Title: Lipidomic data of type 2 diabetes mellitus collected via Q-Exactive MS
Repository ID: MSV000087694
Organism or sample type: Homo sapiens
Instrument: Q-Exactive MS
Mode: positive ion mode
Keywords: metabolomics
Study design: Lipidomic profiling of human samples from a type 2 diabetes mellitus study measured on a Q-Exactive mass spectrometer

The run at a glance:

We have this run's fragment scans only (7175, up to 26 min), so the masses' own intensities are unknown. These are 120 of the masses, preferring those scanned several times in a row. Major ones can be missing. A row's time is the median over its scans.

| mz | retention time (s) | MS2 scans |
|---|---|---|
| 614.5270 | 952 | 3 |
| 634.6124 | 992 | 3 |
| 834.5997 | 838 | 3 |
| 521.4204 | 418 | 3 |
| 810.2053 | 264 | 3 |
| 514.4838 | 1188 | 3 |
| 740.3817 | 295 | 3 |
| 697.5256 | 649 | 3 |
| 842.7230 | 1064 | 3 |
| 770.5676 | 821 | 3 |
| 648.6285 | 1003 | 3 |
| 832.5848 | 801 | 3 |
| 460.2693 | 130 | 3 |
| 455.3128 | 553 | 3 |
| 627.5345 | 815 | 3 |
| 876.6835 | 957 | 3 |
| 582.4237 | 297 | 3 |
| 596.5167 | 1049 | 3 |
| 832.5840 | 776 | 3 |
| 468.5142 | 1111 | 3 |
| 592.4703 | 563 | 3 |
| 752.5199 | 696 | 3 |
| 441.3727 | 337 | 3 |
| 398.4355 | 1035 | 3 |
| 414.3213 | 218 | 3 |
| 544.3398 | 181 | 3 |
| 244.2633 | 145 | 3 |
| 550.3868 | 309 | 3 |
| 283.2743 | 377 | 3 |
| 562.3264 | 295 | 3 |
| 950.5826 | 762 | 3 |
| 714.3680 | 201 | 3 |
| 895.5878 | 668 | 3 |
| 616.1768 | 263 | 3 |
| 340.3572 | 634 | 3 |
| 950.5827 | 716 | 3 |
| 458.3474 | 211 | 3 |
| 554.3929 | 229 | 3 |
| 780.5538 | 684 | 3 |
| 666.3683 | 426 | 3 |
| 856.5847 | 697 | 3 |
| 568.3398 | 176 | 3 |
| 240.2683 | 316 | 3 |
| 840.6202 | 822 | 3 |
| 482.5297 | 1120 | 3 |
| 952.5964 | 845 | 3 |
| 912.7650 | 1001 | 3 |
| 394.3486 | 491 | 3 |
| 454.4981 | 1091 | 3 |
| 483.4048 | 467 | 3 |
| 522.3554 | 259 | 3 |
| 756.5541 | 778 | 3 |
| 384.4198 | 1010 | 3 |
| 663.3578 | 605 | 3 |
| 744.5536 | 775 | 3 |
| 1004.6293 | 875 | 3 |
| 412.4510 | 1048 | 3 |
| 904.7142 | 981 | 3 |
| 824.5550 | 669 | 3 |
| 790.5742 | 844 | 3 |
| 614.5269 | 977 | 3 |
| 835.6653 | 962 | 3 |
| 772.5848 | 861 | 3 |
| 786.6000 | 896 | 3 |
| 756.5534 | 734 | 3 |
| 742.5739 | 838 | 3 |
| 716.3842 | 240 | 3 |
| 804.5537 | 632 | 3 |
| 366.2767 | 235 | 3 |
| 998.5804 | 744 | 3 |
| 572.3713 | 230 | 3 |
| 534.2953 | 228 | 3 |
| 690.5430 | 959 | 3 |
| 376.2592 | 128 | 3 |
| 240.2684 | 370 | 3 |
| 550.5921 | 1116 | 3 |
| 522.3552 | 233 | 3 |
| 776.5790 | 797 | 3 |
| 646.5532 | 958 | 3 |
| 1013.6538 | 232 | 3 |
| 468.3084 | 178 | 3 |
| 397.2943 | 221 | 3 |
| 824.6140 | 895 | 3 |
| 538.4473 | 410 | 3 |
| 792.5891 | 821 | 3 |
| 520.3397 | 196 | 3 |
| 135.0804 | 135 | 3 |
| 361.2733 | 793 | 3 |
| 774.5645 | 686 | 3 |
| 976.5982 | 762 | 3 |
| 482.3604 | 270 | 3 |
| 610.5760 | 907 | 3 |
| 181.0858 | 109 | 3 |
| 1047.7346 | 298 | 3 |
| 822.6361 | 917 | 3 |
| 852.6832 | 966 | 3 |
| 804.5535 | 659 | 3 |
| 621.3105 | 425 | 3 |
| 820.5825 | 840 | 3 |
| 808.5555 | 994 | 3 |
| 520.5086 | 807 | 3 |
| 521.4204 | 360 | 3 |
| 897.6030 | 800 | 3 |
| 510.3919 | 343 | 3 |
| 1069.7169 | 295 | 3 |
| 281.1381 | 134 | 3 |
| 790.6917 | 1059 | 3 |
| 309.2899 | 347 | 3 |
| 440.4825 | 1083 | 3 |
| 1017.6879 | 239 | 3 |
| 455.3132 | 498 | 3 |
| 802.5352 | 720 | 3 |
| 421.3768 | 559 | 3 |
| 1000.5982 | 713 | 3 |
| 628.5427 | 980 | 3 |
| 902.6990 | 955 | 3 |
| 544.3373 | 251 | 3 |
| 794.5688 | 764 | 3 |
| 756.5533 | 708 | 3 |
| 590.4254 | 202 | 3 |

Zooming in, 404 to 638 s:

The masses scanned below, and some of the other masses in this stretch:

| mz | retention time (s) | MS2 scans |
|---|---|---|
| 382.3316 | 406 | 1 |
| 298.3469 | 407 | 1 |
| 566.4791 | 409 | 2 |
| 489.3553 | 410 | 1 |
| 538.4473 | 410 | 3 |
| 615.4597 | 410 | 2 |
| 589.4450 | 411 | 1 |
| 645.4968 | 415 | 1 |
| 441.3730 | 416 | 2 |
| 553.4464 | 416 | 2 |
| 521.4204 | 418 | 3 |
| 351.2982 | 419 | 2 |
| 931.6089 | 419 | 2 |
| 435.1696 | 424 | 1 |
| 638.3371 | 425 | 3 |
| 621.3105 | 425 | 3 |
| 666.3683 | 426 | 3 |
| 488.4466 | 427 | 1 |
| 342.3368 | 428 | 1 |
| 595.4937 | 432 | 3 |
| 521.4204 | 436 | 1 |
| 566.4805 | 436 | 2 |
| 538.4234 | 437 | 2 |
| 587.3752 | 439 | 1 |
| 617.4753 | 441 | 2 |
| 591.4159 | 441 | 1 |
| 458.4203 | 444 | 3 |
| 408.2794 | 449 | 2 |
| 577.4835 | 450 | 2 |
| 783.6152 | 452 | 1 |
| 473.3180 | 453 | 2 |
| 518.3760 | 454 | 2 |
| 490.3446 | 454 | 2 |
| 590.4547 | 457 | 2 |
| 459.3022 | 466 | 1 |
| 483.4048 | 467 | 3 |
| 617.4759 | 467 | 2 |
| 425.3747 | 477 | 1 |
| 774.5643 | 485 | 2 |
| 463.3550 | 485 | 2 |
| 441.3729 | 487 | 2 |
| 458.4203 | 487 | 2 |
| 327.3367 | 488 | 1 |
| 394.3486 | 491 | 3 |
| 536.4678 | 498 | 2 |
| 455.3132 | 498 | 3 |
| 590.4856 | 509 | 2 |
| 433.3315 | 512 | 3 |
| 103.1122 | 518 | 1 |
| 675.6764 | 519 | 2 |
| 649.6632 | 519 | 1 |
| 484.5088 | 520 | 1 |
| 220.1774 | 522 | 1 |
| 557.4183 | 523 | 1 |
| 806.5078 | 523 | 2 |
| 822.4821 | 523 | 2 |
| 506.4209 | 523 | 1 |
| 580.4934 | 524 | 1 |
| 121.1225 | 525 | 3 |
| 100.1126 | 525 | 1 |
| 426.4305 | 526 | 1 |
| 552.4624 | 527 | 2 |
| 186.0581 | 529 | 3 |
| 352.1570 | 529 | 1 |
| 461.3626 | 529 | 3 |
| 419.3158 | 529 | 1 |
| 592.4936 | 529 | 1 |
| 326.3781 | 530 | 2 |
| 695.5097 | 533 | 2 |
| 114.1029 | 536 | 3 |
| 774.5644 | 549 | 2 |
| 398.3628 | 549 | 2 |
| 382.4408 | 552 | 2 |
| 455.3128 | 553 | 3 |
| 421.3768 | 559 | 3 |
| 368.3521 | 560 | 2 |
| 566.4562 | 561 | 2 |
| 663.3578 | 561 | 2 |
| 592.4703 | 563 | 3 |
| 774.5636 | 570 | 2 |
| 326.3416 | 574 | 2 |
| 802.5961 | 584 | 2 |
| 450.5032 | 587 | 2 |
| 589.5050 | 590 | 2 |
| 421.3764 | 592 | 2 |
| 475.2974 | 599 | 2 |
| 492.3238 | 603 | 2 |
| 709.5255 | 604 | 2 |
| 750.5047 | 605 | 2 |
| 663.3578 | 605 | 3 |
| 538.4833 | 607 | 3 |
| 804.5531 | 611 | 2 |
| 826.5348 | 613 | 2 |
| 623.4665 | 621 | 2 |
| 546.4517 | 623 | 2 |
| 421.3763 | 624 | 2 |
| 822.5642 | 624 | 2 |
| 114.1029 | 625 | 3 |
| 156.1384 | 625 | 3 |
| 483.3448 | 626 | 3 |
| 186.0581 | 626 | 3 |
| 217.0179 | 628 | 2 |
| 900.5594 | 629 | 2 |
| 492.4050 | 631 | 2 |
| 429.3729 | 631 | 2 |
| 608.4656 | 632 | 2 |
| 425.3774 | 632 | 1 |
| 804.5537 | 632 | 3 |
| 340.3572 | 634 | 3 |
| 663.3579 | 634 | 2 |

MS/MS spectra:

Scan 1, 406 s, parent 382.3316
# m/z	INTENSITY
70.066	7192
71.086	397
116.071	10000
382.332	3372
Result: Ion C23H44NO3+, likely [M+H]+ of C23H43NO3; structure open. Confidence 0.94.
Possible structures for C23H43NO3 [M+H]+ (probability):
- N-Stearoyl proline, CCCCCCCCCCCCCCCCCC(=O)N1CCCC1C(=O)O: 0.43
- something else: 0.57
Peak assignments:
- 382.332: precursor
- 116.071: C5H10NO2+
- 70.066: C4H8N+

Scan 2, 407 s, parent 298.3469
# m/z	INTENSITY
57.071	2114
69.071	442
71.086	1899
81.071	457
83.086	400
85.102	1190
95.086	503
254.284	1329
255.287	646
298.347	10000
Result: Composition C20H44N+; not identified further. Confidence 0.96.
Peak assignments:
- 298.347: precursor
- 85.102: C6H13+
- 83.086: C6H11+
- 71.086: C5H11+
- 69.071: C5H9+
- 57.071: C4H9+

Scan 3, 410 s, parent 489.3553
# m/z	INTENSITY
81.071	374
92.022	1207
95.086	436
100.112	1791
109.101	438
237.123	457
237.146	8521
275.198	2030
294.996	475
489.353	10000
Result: Low-mass fragments fit 109.101 C8H13+, 100.112 C6H14N+, 95.086 C7H11+. Formula: undetermined. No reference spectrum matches.

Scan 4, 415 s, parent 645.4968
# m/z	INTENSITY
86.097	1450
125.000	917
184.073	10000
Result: Fragments are those of a sphingomyelin. Mass fits SM 30:2;O2, C35H69N2O6P, as [M+H]+. Only the total of carbons and double bonds is known.
Peak assignments:
- 184.073: C5H15NO4P+
- 125.000: C2H6O4P+
- 86.097: C5H12N+

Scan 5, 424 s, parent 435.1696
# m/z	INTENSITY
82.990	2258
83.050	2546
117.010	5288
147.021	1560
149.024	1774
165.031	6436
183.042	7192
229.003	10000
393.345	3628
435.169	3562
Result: Ion C19H33O7P2+, likely [M+H]+ of C19H32O7P2; structure open. Confidence 0.92.
Possible structures for C19H32O7P2 [M+H]+ (probability):
- CC(C)(C)c1ccc(OP2OCC(CO)(COP(O)O)CO2)c(C(C)(C)C)c1 (in silico): 0.20
- something else: 0.80
Peak assignments:
- 435.169: precursor
- 229.003: C5H11O6P2+
- 165.031: C5H10O4P+
- 149.024: C8H5O3+
- 147.021: C5H8O3P+
- 83.050: C5H7O+
- 82.990: H4O3P+

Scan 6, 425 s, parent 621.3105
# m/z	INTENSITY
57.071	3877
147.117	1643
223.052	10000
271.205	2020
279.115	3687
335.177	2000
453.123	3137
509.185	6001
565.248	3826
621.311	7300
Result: Ion C33H51O7P2+, likely [M+H]+ of C33H50O7P2; structure open. Confidence 0.98.
Peak assignments:
- 621.311: precursor
- 565.248: C29H43O7P2+
- 453.123: C21H27O7P2+
- 335.177: C19H28O3P+
- 279.115: C15H20O3P+
- 223.052: C11H12O3P+
- 147.117: C11H15+
- 57.071: C4H9+

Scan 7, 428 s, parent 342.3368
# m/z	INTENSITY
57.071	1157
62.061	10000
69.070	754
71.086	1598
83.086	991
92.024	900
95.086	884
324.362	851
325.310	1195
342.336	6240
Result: Level 3: NAE 19:0 | C21H43NO2 | [M+H]+. Branching and the place of the chain on the backbone are not determined.
Peak assignments:
- 342.336: precursor
- 95.086: C7H11+
- 83.086: C6H11+
- 71.086: C5H11+
- 69.070: C5H9+
- 62.061: C2H8NO+
- 57.071: C4H9+

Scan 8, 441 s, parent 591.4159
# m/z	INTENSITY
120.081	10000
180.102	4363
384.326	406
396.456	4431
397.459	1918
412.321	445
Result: Ion C37H55N2O4+, likely [M+H]+ of C37H54N2O4; structure open. Confidence 0.93.
Possible structures for C37H54N2O4 [M+H]+ (probability):
- CCCCCCCCC=CCCCCCCCC(=O)NC(Cc1ccccc1)C(=O)NC(Cc1ccccc1)C(=O)OC (in silico): 0.17
- something else: 0.83
Peak assignments:
- 412.321: C27H42NO2+
- 180.102: C10H14NO2+
- 120.081: C8H10N+

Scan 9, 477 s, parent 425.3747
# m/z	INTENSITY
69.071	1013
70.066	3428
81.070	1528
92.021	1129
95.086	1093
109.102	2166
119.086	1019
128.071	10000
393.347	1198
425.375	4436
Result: Ion C25H49N2O3+, likely [M+H]+ of C25H48N2O3; structure open. This scan alone may not settle the call. Confidence 0.75.
Possible structures for C25H48N2O3 [M+H]+ (probability):
- CCCCCCCCCCCCCCCCCCNC(=O)C1CCCN1C(=O)OC (in silico): 0.11
- something else: 0.89
Peak assignments:
- 425.375: precursor
- 128.071: C6H10NO2+
- 119.086: C9H11+
- 109.102: C8H13+
- 95.086: C7H11+
- 81.070: C6H9+
- 70.066: C4H8N+
- 69.071: C5H9+

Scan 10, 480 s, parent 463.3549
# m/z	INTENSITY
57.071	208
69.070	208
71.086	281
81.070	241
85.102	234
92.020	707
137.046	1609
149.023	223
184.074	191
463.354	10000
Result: Composition C30H48NaO2+; not identified further. This ion alone may not settle the call.

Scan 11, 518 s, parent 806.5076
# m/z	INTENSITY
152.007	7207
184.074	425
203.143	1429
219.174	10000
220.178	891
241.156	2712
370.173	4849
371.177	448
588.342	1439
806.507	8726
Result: [M+Na]+ of C48H69N3O6; best candidate, uncertain: Irganox 3114, CC(C)(C)c1cc(Cn2c(=O)n(Cc3cc(C(C)(C)C)c(O)c(C(C)(C)C)c3)c(=O)n(Cc3cc(C(C)(C)C)c(O)c(C(C)(C)C)c3)c2=O)cc(C(C)(C)C)c1O. Confidence 0.69.
Possible structures for C48H69N3O6 [M+Na]+ (probability):
- Irganox 3114, CC(C)(C)c1cc(Cn2c(=O)n(Cc3cc(C(C)(C)C)c(O)c(C(C)(C)C)c3)c(=O)n(Cc3cc(C(C)(C)C)c(O)c(C(C)(C)C)c3)c2=O)cc(C(C)(C)C)c1O: 0.69
- something else: 0.31
Peak assignments:
- 806.507: precursor
- 588.342: C33H47N3NaO5+
- 370.173: C29H22+•
- 241.156: C12H21N2O3+
- 219.174: C15H23O+
- 203.143: C14H19O+
- 152.007: C3H3N3NaO3+

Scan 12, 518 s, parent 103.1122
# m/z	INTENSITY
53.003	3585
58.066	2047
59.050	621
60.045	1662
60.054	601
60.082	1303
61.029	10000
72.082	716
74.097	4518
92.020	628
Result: Low-mass fragments fit 74.097 C4H12N+. Formula: undetermined. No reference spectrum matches.

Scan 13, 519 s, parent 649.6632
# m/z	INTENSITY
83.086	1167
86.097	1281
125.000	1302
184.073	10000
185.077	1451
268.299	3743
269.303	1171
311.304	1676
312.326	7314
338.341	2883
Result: Low-mass fragments fit 86.097 C5H12N+, 83.086 C6H11+. Formula: undetermined. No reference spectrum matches.

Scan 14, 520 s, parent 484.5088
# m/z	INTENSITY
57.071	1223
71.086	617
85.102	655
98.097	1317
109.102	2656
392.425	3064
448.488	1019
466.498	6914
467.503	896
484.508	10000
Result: Ion C31H66NO2+, likely [M+H]+ of C31H65NO2; structure open.

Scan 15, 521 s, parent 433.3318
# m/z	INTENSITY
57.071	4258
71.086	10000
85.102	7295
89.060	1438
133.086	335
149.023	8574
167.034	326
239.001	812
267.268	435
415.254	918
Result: Ion C27H45O4+, likely [M+H]+ of C27H44O4; structure open. Confidence 0.90.
Possible structures for C27H44O4 [M+H]+ (probability):
- CC(C)CCCCCCCOC(=O)c1ccccc1C(=O)OCCCCCCC(C)C: 0.14
- 2-O-decyl 1-O-nonyl benzene-1,2-dicarboxylate, CCCCCCCCCCOC(=O)c1ccccc1C(=O)OCCCCCCCCC: 0.09
- something else: 0.77
Peak assignments:
- 267.268: C18H35O+
- 149.023: C8H5O3+
- 85.102: C6H13+
- 71.086: C5H11+
- 57.071: C4H9+

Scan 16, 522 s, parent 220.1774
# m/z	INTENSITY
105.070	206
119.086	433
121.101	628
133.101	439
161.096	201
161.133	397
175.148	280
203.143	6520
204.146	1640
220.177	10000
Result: Formula: undetermined. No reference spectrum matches.

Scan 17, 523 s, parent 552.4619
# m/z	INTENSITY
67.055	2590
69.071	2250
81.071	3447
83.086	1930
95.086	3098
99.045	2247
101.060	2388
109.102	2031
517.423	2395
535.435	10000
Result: Ion formula probably C33H62NO5+. Confidence 0.53.
Peak assignments:
- 109.102: C8H13+
- 101.060: C5H9O2+
- 99.045: C5H7O2+
- 95.086: C7H11+
- 83.086: C6H11+
- 81.071: C6H9+
- 69.071: C5H9+
- 67.055: C5H7+

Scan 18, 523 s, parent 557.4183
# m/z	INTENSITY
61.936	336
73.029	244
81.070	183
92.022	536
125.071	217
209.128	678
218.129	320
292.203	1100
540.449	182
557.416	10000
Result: Low-mass fragments fit 81.070 C6H9+, 73.029 C3H5O2+. Formula: undetermined. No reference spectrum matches.

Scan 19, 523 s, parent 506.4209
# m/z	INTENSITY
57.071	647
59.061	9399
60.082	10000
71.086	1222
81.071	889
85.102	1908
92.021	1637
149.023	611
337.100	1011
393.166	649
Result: Ion formula probably C31H56NO4+. This spectrum alone may not be enough to confirm it. Confidence 0.53.
Peak assignments:
- 149.023: C8H5O3+
- 85.102: C6H13+
- 81.071: C6H9+
- 71.086: C5H11+
- 57.071: C4H9+

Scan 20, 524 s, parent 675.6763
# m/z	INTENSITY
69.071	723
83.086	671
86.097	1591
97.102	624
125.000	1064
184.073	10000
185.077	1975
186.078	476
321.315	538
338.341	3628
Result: Low-mass fragments fit 97.102 C7H13+, 86.097 C5H12N+, 83.086 C6H11+, 69.071 C5H9+. Formula: undetermined. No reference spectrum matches.

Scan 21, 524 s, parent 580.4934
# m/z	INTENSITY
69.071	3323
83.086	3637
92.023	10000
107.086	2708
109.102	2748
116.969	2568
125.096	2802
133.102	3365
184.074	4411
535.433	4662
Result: Low-mass fragments fit 133.102 C10H13+, 125.096 C8H13O+, 109.102 C8H13+, 107.086 C8H11+, 83.086 C6H11+. Formula: undetermined. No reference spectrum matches.

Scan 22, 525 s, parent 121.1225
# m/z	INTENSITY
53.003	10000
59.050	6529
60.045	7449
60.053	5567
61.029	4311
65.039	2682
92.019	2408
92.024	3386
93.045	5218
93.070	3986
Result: Formula: undetermined. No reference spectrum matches.

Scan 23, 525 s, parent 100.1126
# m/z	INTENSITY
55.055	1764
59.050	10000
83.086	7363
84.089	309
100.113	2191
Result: Composition C6H14N+; not identified further.

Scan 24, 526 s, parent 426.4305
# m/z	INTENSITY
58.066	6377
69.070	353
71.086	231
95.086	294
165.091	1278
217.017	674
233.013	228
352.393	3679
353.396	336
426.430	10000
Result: Ion formula probably C27H56NO2+. Confidence 0.81.
Peak assignments:
- 426.430: precursor
- 95.086: C7H11+
- 69.070: C5H9+
- 58.066: C3H8N+

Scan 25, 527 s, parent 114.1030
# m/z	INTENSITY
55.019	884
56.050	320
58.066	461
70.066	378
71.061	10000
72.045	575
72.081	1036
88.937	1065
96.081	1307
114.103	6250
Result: Ion C5H12N3+, likely [M+H]+ of C5H11N3; structure open. Confidence 0.73.
Peak assignments:
- 114.103: precursor
- 72.081: C4H10N+
- 71.061: C3H7N2+
- 58.066: C3H8N+

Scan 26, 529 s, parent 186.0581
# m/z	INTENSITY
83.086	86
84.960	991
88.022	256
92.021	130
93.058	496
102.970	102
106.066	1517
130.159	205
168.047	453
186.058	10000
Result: Ion formula probably C8H12NO2S+. This spectrum alone may not be enough to confirm it. Confidence 0.84.
Peak assignments:
- 186.058: precursor
- 168.047: C8H10NOS+
- 106.066: C7H8N+
- 93.058: C6H7N+•
- 88.022: C3H6NS+
- 83.086: C6H11+

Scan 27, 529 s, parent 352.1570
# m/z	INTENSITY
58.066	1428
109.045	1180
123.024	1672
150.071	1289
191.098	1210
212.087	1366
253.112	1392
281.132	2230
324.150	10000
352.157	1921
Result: Formula: undetermined. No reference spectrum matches.

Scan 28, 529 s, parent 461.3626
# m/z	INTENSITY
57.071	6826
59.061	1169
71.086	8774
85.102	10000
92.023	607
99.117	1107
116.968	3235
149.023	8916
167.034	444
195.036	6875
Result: [M+H]+ of C29H48O4; a weak lead is CC(C)CCCCCCCCOC(=O)c1ccccc1C(=O)OCCCCCCCC(C)C or something close to it. Confidence 0.51.
Possible structures for C29H48O4 [M+H]+ (probability):
- CC(C)CCCCCCCCOC(=O)c1ccccc1C(=O)OCCCCCCCC(C)C: 0.16
- 1-O-decyl 2-O-undecyl benzene-1,2-dicarboxylate, CCCCCCCCCCCOC(=O)c1ccccc1C(=O)OCCCCCCCCCC: 0.08
- CC(C)CCCCCCCCCCOC(=O)c1ccccc1C(=O)OCCCCCC(C)C: 0.05
- 1-O-decyl 2-O-(9-methyldecyl) benzene-1,2-dicarboxylate, CCCCCCCCCCOC(=O)c1ccccc1C(=O)OCCCCCCCCC(C)C: 0.04
- 2-O-(8-methylnonyl) 1-O-undecyl benzene-1,2-dicarboxylate, CCCCCCCCCCCOC(=O)c1ccccc1C(=O)OCCCCCCCC(C)C: 0.03
- something else: 0.64
Peak assignments:
- 167.034: C8H7O4+
- 149.023: C8H5O3+
- 99.117: C7H15+
- 85.102: C6H13+
- 71.086: C5H11+
- 57.071: C4H9+

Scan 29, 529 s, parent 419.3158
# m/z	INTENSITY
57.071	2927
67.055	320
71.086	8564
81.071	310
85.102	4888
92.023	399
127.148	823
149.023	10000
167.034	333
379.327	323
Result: Ion C26H43O4+, likely [M+H]+ of C26H42O4; structure open. Confidence 0.98.
Peak assignments:
- 149.023: C8H5O3+
- 127.148: C9H19+
- 85.102: C6H13+
- 71.086: C5H11+
- 57.071: C4H9+

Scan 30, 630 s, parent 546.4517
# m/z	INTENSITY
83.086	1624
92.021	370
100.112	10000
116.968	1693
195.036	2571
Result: Candidate ion formulas, none certain: C34H60NO4+, score 0.81. If C34H60NO4+: peaks explained: 100.112 C6H14N+, 83.086 C6H11+. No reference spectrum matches.

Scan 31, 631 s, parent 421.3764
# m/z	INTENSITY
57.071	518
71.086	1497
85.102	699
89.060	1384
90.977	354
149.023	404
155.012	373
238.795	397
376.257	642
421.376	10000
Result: Low-mass fragments fit 89.060 C4H9O2+, 85.102 C6H13+, 71.086 C5H11+, 57.071 C4H9+. Commonly read as 89.060 (polyethylene glycol unit), though other structures fit. Formula: undetermined. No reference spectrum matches.

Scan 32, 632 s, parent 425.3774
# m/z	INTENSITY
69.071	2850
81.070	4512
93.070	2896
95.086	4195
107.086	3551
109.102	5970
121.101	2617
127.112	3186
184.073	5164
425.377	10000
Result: Low-mass fragments fit 127.112 C8H15O+, 121.101 C9H13+, 109.102 C8H13+, 107.086 C8H11+, 95.086 C7H11+, 93.070 C7H9+, 81.070 C6H9+, 69.071 C5H9+. Formula: undetermined. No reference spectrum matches.

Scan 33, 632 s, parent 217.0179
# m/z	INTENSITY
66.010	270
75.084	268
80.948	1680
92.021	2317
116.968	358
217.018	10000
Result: Likely inorganic or metal-containing ion. This scan alone may not settle the call. Confidence 0.78.

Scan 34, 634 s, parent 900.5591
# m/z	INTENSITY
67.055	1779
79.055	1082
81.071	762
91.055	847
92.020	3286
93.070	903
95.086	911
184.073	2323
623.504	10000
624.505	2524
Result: Ion formula probably C47H83NO13P+. Confidence 0.82. Likely class: Glycerophospholipids.
Peak assignments:
- 184.073: C5H15NO4P+
- 95.086: C7H11+
- 93.070: C7H9+
- 91.055: C7H7+
- 81.071: C6H9+
- 79.055: C6H7+
- 67.055: C5H7+

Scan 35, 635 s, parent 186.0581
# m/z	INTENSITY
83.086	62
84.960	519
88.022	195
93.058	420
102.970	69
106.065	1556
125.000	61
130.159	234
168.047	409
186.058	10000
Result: Ion formula probably C8H12NO2S+. Confidence 0.62.
Peak assignments:
- 186.058: precursor
- 106.065: C7H8N+
- 93.058: C6H7N+•
- 88.022: C3H6NS+

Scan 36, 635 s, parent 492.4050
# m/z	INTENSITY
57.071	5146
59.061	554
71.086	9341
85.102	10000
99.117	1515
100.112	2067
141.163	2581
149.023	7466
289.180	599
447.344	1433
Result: Ion formula probably C30H54NO4+. Confidence 0.82.
Peak assignments:
- 149.023: C8H5O3+
- 141.163: C10H21+
- 99.117: C7H15+
- 85.102: C6H13+
- 71.086: C5H11+
- 57.071: C4H9+

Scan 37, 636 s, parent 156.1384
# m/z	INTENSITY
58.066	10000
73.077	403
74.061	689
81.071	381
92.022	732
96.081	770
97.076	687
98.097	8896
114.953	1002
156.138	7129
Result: [M+H]+ of C9H17NO; best candidate, uncertain: Triacetonamine, CC1(C)CC(=O)CC(C)(C)N1. Confidence 0.66.
Possible structures for C9H17NO [M+H]+ (probability):
- Triacetonamine, CC1(C)CC(=O)CC(C)(C)N1: 0.66
- something else: 0.34
Peak assignments:
- 156.138: precursor
- 98.097: C6H12N+
- 96.081: C6H10N+
- 74.061: C3H8NO+
- 58.066: C3H8N+

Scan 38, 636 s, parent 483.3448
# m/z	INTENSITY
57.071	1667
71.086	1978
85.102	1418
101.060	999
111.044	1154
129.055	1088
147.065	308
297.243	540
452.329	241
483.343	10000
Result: Ion C29H48NaO4+, likely [M+Na]+ of C29H48O4; structure open. This ion alone may not settle the call. Confidence 0.87.
Peak assignments:
- 483.343: precursor
- 452.329: C28H45NaO3+•
- 297.243: C18H33O3+
- 147.065: C6H11O4+
- 129.055: C6H9O3+
- 111.044: C6H7O2+
- 101.060: C5H9O2+
- 85.102: C6H13+
- 71.086: C5H11+
- 57.071: C4H9+

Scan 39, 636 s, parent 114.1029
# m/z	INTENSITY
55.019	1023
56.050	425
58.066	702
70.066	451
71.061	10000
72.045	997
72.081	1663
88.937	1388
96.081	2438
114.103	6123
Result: Ion C5H12N3+, likely [M+H]+ of C5H11N3; structure open. Confidence 0.73.
Peak assignments:
- 114.103: precursor
- 72.081: C4H10N+
- 71.061: C3H7N2+
- 70.066: C4H8N+
- 58.066: C3H8N+
- 56.050: C3H6N+

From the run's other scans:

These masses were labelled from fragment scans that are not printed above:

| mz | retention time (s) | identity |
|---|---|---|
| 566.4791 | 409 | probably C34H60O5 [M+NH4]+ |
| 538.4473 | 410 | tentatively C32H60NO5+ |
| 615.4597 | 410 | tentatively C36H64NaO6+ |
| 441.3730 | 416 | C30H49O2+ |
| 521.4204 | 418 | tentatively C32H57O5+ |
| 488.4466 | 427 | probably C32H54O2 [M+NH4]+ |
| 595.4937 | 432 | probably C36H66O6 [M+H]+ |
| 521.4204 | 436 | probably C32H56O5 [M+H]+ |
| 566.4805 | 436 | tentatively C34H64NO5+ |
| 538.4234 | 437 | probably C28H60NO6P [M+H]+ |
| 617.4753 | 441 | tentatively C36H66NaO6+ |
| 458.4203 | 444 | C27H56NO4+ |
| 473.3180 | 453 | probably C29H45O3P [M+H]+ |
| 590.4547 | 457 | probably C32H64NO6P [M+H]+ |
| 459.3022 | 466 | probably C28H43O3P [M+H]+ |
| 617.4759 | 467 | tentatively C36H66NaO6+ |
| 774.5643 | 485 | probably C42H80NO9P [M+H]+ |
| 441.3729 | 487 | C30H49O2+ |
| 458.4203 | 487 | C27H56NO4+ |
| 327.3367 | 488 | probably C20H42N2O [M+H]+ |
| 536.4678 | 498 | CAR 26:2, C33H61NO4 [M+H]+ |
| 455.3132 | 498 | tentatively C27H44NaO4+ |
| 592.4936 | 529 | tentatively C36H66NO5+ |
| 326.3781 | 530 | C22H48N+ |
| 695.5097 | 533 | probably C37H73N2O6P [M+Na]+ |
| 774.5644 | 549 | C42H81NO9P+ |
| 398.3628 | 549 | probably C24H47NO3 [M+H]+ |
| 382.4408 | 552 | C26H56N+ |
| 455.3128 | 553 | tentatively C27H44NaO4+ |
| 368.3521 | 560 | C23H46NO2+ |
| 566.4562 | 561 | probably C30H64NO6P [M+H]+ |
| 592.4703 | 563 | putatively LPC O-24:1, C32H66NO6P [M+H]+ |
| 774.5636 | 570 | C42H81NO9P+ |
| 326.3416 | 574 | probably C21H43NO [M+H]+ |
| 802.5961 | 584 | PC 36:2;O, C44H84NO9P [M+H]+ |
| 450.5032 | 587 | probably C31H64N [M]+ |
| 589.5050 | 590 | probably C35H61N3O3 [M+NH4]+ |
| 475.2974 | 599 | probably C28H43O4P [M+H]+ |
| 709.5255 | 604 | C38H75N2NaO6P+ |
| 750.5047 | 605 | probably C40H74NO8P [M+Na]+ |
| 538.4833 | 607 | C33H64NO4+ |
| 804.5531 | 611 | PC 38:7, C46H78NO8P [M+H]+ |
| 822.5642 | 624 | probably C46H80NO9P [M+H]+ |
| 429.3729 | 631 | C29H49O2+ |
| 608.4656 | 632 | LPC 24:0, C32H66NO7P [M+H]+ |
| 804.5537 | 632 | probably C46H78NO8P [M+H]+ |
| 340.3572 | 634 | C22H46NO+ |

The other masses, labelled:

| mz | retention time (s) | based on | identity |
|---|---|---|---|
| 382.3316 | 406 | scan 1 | probably C23H43NO3 [M+H]+ |
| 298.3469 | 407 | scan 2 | C20H44N+ |
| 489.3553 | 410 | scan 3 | unknown |
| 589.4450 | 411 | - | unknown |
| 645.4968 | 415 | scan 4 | SM 30:2;O2, C35H69N2O6P [M+H]+ |
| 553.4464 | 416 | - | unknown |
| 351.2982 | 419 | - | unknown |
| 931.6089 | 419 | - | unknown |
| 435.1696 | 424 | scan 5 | probably C19H32O7P2 [M+H]+ |
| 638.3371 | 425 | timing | probably [M+NH4]+ of the molecule that gives 621.3105 (C33H50O7P2) |
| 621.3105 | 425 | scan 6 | probably C33H50O7P2 [M+H]+ |
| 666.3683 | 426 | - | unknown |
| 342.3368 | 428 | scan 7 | NAE 19:0, C21H43NO2 [M+H]+ |
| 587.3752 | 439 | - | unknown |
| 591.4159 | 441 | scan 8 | probably C37H54N2O4 [M+H]+ |
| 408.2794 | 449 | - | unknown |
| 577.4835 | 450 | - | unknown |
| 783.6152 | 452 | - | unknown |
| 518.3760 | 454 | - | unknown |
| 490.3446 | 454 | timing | probably [M+NH4]+ of the molecule that gives 473.3180 (C29H45O3P) |
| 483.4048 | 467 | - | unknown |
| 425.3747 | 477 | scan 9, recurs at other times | probably C25H48N2O3 [M+H]+ (perhaps background, or a peak's tail) |
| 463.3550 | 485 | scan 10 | probably C30H48NaO2+ |
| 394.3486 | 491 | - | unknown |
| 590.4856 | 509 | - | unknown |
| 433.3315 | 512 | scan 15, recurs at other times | probably C27H44O4 [M+H]+ (perhaps background, or a peak's tail) |
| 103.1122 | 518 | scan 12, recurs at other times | unknown (perhaps background, or a peak's tail) |
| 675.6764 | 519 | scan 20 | unknown |
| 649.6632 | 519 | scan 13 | unknown |
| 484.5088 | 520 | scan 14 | probably C31H65NO2 [M+H]+ |
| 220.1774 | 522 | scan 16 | unknown |
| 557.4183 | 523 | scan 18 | unknown |
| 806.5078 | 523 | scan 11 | tentatively Irganox 3114, C48H69N3O6 [M+Na]+, usually a lab contaminant |
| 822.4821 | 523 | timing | probably [M+K]+ of the molecule that gives 806.5078 (tentatively Irganox 3114), usually a lab contaminant |
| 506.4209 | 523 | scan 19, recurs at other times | tentatively C31H56NO4+ (perhaps background, or a peak's tail) |
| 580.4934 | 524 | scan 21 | unknown |
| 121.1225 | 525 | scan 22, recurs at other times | unknown (perhaps background, or a peak's tail) |
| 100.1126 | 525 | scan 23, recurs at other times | probably C6H14N+ (perhaps background, or a peak's tail) |
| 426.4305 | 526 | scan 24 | tentatively C27H56NO2+ |
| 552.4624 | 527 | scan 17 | tentatively C33H62NO5+ |
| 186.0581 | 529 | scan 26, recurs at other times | tentatively C8H12NO2S+ (perhaps background, or a peak's tail) |
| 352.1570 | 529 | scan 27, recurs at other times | unknown (perhaps background, or a peak's tail) |
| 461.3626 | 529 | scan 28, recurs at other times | tentatively CC(C)CCCCCCCCOC(=O)c1ccccc1C(=O)OCCCCCCCC(C)C or an isomer, C29H48O4 [M+H]+, usually a lab contaminant (perhaps background, or a peak's tail) |
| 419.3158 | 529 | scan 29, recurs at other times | probably C26H42O4 [M+H]+ (perhaps background, or a peak's tail) |
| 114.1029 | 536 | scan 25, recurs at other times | probably C5H11N3 [M+H]+ (perhaps background, or a peak's tail) |
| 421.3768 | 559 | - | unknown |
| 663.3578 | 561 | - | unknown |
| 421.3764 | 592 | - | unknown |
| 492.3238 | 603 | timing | probably [M+NH4]+ of the molecule that gives 475.2974 (C28H43O4P) |
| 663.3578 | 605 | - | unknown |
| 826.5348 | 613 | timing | probably [M+Na]+ of the molecule that gives 804.5531 (PC 38:7) |
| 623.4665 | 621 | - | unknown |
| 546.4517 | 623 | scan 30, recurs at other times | unknown (perhaps background, or a peak's tail) |
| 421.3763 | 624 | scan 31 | unknown |
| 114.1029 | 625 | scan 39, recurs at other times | probably C5H11N3 [M+H]+ (perhaps background, or a peak's tail) |
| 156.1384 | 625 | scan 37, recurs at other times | tentatively Triacetonamine, C9H17NO [M+H]+, usually a lab contaminant (perhaps background, or a peak's tail) |
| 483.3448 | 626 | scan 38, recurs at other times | probably C29H48O4 [M+Na]+ (perhaps background, or a peak's tail) |
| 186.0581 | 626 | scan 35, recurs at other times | tentatively C8H12NO2S+ (perhaps background, or a peak's tail) |
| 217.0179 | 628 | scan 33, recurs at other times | probably an inorganic or metal-containing ion (perhaps background, or a peak's tail) |
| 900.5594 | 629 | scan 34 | tentatively C47H83NO13P+ |
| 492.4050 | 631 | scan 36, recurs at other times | tentatively C30H54NO4+ (perhaps background, or a peak's tail) |
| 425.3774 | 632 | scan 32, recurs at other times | unknown (perhaps background, or a peak's tail) |
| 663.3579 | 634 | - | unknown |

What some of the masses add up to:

- At 425 s, 2 masses probably come from one molecule, C33H50O7P2: 621.3105 [M+H]+ and 638.3371 [M+NH4]+.
- At 453 s, 2 masses probably come from one molecule, C29H45O3P: 473.3180 [M+H]+ and 490.3446 [M+NH4]+.
- At 523 s, 2 masses probably come from one molecule, tentatively Irganox 3114 (C48H69N3O6), usually a lab contaminant: 806.5078 [M+Na]+ and 822.4821 [M+K]+.
- At 599 s, 2 masses probably come from one molecule, C28H43O4P: 475.2974 [M+H]+ and 492.3238 [M+NH4]+.
- At 611 s, 2 masses probably come from one molecule, PC 38:7 (C46H78NO8P): 804.5531 [M+H]+ and 826.5348 [M+Na]+.